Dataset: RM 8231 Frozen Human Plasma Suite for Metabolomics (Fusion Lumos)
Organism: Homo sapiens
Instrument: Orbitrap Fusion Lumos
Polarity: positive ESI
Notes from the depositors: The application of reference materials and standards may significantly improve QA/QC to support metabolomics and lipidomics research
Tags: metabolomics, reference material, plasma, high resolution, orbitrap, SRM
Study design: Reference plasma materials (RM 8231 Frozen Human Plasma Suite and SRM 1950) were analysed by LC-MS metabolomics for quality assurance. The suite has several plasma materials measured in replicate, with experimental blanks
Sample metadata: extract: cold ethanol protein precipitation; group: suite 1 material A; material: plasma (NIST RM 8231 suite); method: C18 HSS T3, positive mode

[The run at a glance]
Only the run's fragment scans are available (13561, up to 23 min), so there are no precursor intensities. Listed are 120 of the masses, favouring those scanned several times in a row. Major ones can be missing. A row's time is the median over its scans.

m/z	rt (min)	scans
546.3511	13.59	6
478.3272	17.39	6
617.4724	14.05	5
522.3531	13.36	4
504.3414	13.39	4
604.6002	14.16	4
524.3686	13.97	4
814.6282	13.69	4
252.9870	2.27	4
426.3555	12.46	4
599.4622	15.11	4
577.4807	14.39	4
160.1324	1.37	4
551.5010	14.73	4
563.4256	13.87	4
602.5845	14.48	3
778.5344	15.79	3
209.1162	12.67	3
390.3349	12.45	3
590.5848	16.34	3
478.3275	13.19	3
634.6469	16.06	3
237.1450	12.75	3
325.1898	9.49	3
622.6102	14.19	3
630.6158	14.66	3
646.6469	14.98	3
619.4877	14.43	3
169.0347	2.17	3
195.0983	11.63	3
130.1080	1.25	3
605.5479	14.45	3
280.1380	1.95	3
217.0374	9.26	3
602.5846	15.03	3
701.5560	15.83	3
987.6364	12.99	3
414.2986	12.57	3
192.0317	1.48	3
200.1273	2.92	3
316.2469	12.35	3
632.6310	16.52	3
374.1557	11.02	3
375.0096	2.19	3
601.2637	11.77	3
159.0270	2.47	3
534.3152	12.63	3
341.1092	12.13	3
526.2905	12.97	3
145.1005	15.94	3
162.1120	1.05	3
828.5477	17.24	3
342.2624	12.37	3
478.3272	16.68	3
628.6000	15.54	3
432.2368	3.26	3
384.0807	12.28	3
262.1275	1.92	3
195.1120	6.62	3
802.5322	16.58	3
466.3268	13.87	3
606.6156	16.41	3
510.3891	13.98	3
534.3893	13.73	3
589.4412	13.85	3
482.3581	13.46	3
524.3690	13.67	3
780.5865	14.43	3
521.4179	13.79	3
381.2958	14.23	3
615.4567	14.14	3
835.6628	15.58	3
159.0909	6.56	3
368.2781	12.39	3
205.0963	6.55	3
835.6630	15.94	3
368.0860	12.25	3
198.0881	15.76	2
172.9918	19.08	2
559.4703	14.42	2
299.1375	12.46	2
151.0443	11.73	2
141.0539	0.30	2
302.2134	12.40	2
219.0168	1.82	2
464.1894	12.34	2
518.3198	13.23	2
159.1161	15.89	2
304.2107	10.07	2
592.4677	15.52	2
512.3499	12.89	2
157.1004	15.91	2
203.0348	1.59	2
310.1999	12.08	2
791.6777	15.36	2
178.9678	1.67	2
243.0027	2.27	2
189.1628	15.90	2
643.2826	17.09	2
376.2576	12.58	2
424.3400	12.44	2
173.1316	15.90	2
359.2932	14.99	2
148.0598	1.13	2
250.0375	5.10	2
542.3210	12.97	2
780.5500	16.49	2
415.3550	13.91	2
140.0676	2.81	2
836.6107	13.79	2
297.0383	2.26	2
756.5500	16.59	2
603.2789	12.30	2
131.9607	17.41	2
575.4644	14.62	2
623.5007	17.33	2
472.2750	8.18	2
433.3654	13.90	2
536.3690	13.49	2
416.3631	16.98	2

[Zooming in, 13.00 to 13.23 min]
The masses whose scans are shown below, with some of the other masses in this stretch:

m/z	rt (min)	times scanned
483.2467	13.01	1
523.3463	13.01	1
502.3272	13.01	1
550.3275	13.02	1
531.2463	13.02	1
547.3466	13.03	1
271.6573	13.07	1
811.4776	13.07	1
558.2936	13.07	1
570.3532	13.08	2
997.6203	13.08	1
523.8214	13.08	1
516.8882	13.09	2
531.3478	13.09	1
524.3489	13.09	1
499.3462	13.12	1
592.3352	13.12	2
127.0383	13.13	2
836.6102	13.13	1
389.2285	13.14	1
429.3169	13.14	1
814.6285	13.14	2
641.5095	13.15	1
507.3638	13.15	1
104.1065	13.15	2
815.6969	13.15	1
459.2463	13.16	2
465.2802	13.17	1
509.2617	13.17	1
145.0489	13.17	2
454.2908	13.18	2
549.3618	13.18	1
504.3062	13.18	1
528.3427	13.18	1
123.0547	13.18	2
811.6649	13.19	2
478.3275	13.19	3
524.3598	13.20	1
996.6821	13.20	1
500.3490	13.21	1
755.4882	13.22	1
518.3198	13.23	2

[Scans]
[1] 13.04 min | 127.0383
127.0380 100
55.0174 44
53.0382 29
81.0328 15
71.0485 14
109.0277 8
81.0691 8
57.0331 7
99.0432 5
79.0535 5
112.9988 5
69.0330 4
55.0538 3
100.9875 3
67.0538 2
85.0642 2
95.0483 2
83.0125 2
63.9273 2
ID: Composition C6H7O3+; not identified further.
Peak assignments:
  m/z 53.0382 C4H5+ (loss of C2H2O3)
  m/z 55.0174 C3H3O+ (loss of C3H4O2)
  m/z 55.0538 C4H7+ (loss of C2O3)
  m/z 57.0331 C3H5O+ (loss of C3H2O2)
  m/z 69.0330 C4H5O+ (loss of C2H2O2)
  m/z 71.0485 C4H7O+ (loss of C2O2)
  m/z 81.0328 C5H5O+ (loss of CH2O2)
  m/z 83.0125 C4H3O2+ (loss of C2H4O)
  m/z 99.0432 C5H7O2+ (loss of CO)
  m/z 109.0277 C6H5O2+ (loss of H2O)
  m/z 127.0380 precursor

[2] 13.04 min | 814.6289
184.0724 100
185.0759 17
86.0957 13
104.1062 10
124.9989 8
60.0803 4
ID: [M+H]+ of PC 38:2, C46H88NO8P (rule-based lipid annotation).
Peak assignments:
  m/z 60.0803 C3H10N+
  m/z 86.0957 C5H12N+
  m/z 104.1062 C5H14NO+
  m/z 124.9989 C2H6O4P+
  m/z 184.0724 C5H15NO4P+

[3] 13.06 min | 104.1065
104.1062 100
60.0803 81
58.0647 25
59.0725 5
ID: Composition C5H14NO+; not identified further. Possibly formed in the source.
Peak assignments:
  m/z 58.0647 C3H8N+ (loss of C2H6O)
  m/z 60.0803 C3H10N+ (loss of C2H4O)
  m/z 104.1062 precursor

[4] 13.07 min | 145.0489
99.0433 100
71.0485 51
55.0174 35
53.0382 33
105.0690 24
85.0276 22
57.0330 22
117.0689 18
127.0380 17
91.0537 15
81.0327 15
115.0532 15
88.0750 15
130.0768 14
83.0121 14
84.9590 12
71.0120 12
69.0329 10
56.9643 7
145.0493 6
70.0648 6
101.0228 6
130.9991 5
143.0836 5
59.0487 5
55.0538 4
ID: Composition C6H9O4+; not identified further.
Peak assignments:
  m/z 53.0382 C4H5+ (loss of C2H4O4)
  m/z 55.0174 C3H3O+ (loss of C3H6O3)
  m/z 55.0538 C4H7+ (loss of C2H2O4)
  m/z 57.0330 C3H5O+ (loss of C3H4O3)
  m/z 59.0487 C3H7O+ (loss of C3H2O3)
  m/z 69.0329 C4H5O+ (loss of C2H4O3)
  m/z 71.0120 C3H3O2+ (loss of C3H6O2)
  m/z 71.0485 C4H7O+ (loss of C2H2O3)
  m/z 81.0327 C5H5O+ (loss of CH2O2 + H2O)
  m/z 83.0121 C4H3O2+ (loss of C2H6O2)
  m/z 85.0276 C4H5O2+ (loss of C2H4O2)
  m/z 99.0433 C5H7O2+ (loss of CH2O2)
  m/z 101.0228 C4H5O3+ (loss of C2H4O)
  m/z 127.0380 C6H7O3+ (loss of H2O)
  m/z 145.0493 precursor

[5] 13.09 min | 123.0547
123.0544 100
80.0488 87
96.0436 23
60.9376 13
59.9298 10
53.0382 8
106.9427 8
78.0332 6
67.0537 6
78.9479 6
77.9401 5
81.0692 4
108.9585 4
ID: C6H6N2O, seen as [M+H]+; assigned to Nicotinamide, NC(=O)c1cccnc1.
Possible structures for C6H6N2O [M+H]+ (probability):
  0.97 Nicotinamide, NC(=O)c1cccnc1
  0.03 something else
Peak assignments:
  m/z 53.0382 C4H5+ (loss of C2H2N2O)
  m/z 67.0537 C5H7+ (loss of CN2O)
  m/z 78.0332 C5H4N+ (loss of CH3NO)
  m/z 80.0488 C5H6N+ (loss of HNCO)
  m/z 96.0436 C5H6NO+ (loss of HCN)
  m/z 123.0544 precursor

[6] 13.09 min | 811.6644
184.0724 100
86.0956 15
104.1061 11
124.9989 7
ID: Fragments are those of a sphingomyelin. Mass fits SM 42:3;O2, C47H91N2O6P, as [M+H]+.
Peak assignments:
  m/z 86.0956 C5H12N+
  m/z 104.1061 C5H14NO+
  m/z 124.9989 C2H6O4P+
  m/z 184.0724 C5H15NO4P+

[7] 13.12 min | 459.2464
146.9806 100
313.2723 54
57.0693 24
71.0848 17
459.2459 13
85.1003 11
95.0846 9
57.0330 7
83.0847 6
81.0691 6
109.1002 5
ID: Best ion formula, uncertain: C21H41NaO7P+.
Possible structures for C21H41O7P [M+Na]+ (probability):
  0.12 CCCCCCCCCCCCCCCC(=O)OCC(O)COP1(=O)OCCO1 (in silico)
  0.88 something else
Peak assignments:
  m/z 57.0330 C3H5O+
  m/z 57.0693 C4H9+
  m/z 71.0848 C5H11+
  m/z 81.0691 C6H9+
  m/z 83.0847 C6H11+
  m/z 85.1003 C6H13+
  m/z 95.0846 C7H11+
  m/z 109.1002 C8H13+
  m/z 146.9806 C2H5NaO4P+
  m/z 313.2723 C19H37O3+
  m/z 459.2459 precursor

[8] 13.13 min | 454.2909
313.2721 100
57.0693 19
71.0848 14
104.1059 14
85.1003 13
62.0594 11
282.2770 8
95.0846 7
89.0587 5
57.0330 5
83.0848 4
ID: Level 3: LPE 16:0 | C21H44NO7P | [M+H]+.
Peak assignments:
  m/z 57.0330 C3H5O+
  m/z 57.0693 C4H9+
  m/z 62.0594 C2H8NO+
  m/z 71.0848 C5H11+
  m/z 83.0848 C6H11+
  m/z 85.1003 C6H13+
  m/z 89.0587 C4H9O2+
  m/z 95.0846 C7H11+
  m/z 282.2770 C18H36NO+
  m/z 313.2721 C19H37O3+

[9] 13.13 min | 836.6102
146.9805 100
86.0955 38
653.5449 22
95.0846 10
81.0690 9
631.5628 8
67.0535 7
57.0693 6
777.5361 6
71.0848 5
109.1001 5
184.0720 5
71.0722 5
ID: Comes out with scan 2, and together they fit one molecule, C46H88NO8P, as [M+H]+ there and [M+Na]+ here. The ion is then C46H88NNaO8P+.
Peak assignments:
  m/z 57.0693 C4H9+
  m/z 67.0535 C5H7+
  m/z 71.0848 C5H11+
  m/z 81.0690 C6H9+
  m/z 86.0955 C5H12N+
  m/z 95.0846 C7H11+
  m/z 109.1001 C8H13+
  m/z 146.9805 C2H5NaO4P+
  m/z 631.5628 C41H75O4+
  m/z 777.5361 C43H79NaO8P+ (loss of C3H9N)

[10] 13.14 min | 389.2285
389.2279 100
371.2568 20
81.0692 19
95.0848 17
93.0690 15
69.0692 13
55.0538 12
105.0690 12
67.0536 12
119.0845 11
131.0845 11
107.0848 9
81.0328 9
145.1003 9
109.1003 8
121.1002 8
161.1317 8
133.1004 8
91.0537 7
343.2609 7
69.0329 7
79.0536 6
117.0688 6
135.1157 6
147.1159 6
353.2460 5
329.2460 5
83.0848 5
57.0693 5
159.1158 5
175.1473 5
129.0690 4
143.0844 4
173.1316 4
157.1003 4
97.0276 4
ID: Likely formula C21H34O5 ([M+Na]+, ion C21H34NaO5+).
Peak assignments:
  m/z 55.0538 C4H7+
  m/z 57.0693 C4H9+
  m/z 67.0536 C5H7+
  m/z 69.0329 C4H5O+
  m/z 69.0692 C5H9+
  m/z 79.0536 C6H7+
  m/z 81.0328 C5H5O+
  m/z 81.0692 C6H9+
  m/z 83.0848 C6H11+
  m/z 91.0537 C7H7+
  m/z 93.0690 C7H9+
  m/z 95.0848 C7H11+
  m/z 97.0276 C5H5O2+
  m/z 105.0690 C8H9+
  m/z 107.0848 C8H11+
  m/z 109.1003 C8H13+
  m/z 117.0688 C9H9+
  m/z 119.0845 C9H11+
  m/z 121.1002 C9H13+
  m/z 129.0690 C10H9+
  m/z 131.0845 C10H11+
  m/z 133.1004 C10H13+
  m/z 135.1157 C10H15+
  m/z 143.0844 C11H11+
  m/z 145.1003 C11H13+
  m/z 147.1159 C11H15+
  m/z 157.1003 C12H13+
  m/z 159.1158 C12H15+
  m/z 161.1317 C12H17+
  m/z 173.1316 C13H17+
  m/z 175.1473 C13H19+
  m/z 389.2279 precursor

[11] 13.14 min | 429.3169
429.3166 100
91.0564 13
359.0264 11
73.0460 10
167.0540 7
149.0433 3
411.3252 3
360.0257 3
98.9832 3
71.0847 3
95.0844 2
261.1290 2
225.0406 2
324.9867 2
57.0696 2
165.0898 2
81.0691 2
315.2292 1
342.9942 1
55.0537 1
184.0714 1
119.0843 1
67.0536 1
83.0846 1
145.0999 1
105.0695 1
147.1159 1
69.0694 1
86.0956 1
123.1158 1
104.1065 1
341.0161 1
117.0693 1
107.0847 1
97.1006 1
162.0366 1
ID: Likely siloxane background ion.

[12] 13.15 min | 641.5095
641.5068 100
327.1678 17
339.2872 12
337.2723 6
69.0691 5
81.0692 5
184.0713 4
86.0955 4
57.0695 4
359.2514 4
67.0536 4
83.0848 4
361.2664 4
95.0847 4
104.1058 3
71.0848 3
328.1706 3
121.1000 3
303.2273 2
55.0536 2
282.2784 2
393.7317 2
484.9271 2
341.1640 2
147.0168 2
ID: Small ions: 121.1000 C9H13+, 104.1058 C5H14NO+, 95.0847 C7H11+, 86.0955 C5H12N+, 83.0848 C6H11+, 81.0692 C6H9+, 71.0848 C5H11+, 69.0691 C5H9+, 67.0536 C5H7+, 57.0695 C4H9+, 55.0536 C4H7+. Often a marker: 104.1058 (choline); isomers are possible. Tentative formulas, best first: C36H69N2O7+, score 0.12.

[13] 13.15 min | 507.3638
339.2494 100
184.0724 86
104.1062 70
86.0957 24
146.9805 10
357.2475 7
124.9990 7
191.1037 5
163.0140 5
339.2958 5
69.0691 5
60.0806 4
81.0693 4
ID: Small ions: 104.1062 C5H14NO+, 86.0957 C5H12N+. Often a marker: 104.1062 (choline); isomers are possible.

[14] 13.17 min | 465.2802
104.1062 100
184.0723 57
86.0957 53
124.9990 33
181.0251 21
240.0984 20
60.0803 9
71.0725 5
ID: Small ions: 104.1062 C5H14NO+, 86.0957 C5H12N+, 60.0803 C3H10N+. Often a marker: 104.1062 (choline); isomers are possible.

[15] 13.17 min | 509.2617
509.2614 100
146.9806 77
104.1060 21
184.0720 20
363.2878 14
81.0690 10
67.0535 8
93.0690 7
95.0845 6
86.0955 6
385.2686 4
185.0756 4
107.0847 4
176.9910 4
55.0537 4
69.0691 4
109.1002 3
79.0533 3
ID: Best ion formula, uncertain: C25H43NaO7P+. Another ion of the same compound would help confirm this.
Peak assignments:
  m/z 55.0537 C4H7+
  m/z 67.0535 C5H7+
  m/z 69.0691 C5H9+
  m/z 79.0533 C6H7+
  m/z 81.0690 C6H9+
  m/z 93.0690 C7H9+
  m/z 95.0845 C7H11+
  m/z 107.0847 C8H11+
  m/z 109.1002 C8H13+
  m/z 146.9806 C2H5NaO4P+
  m/z 176.9910 C3H7NaO5P+
  m/z 363.2878 C23H39O3+
  m/z 385.2686 C23H38NaO3+
  m/z 509.2614 precursor

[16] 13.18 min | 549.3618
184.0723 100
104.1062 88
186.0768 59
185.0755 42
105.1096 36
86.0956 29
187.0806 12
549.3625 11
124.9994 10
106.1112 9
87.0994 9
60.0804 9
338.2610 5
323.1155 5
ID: Best ion formula, uncertain: C27H54N2O7P+. Another ion of the same compound would help confirm this.
Peak assignments:
  m/z 60.0804 C3H10N+
  m/z 86.0956 C5H12N+
  m/z 104.1062 C5H14NO+
  m/z 124.9994 C2H6O4P+
  m/z 184.0723 C5H15NO4P+
  m/z 186.0768 C11H10N2O+•
  m/z 549.3625 precursor

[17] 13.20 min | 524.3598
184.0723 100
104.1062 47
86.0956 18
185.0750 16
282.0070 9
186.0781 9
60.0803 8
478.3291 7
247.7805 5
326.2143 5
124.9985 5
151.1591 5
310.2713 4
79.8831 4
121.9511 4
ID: Best ion formula, uncertain: C26H53NO7P+. The selected precursor is its M+2 isotope peak.

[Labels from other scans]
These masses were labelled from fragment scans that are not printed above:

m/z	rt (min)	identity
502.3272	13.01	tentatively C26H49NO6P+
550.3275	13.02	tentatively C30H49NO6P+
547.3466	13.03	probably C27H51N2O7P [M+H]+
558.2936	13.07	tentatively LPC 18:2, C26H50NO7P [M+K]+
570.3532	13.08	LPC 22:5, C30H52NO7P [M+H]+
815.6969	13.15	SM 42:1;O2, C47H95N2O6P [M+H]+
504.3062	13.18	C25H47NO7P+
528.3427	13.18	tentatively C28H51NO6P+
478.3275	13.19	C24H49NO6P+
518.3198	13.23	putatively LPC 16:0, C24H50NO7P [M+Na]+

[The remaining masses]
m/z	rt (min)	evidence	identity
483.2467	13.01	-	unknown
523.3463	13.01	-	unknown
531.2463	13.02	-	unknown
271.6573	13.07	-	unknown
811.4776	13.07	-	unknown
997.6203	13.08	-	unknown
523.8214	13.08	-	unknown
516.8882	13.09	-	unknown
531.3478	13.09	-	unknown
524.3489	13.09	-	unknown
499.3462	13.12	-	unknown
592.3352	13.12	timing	probably [M+Na]+ of the molecule that gives 570.3532 (LPC 22:5)
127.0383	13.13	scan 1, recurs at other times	C6H7O3+ (perhaps background, or a peak's tail)
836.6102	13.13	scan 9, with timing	probably [M+Na]+ of the molecule that gives 814.6285 (PC 38:2)
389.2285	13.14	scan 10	probably C21H34O5 [M+Na]+
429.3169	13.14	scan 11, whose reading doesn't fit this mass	unknown
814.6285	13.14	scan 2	PC 38:2, C46H88NO8P [M+H]+
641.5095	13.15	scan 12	unknown
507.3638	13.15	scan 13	unknown
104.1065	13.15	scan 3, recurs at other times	C5H14NO+ (perhaps background, or a peak's tail)
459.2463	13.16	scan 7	tentatively C21H41NaO7P+
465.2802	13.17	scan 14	unknown
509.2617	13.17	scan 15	tentatively C25H43NaO7P+
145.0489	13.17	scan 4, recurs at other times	C6H9O4+ (perhaps background, or a peak's tail)
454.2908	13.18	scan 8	LPE 16:0, C21H44NO7P [M+H]+
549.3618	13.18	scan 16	tentatively C27H54N2O7P+
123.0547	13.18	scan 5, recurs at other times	Nicotinamide, C6H6N2O [M+H]+ (perhaps background, or a peak's tail)
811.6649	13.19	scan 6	SM 42:3;O2, C47H91N2O6P [M+H]+
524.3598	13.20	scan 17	perhaps an isotope peak of C26H53NO7P+
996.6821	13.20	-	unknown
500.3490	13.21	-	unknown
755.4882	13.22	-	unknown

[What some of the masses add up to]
- At 13.08 min, 2 masses probably come from one molecule, LPC 22:5 (C30H52NO7P): 570.3532 [M+H]+ and 592.3352 [M+Na]+.
- At 13.14 min, 2 masses probably come from one molecule, PC 38:2 (C46H88NO8P): 814.6285 [M+H]+ and 836.6102 [M+Na]+.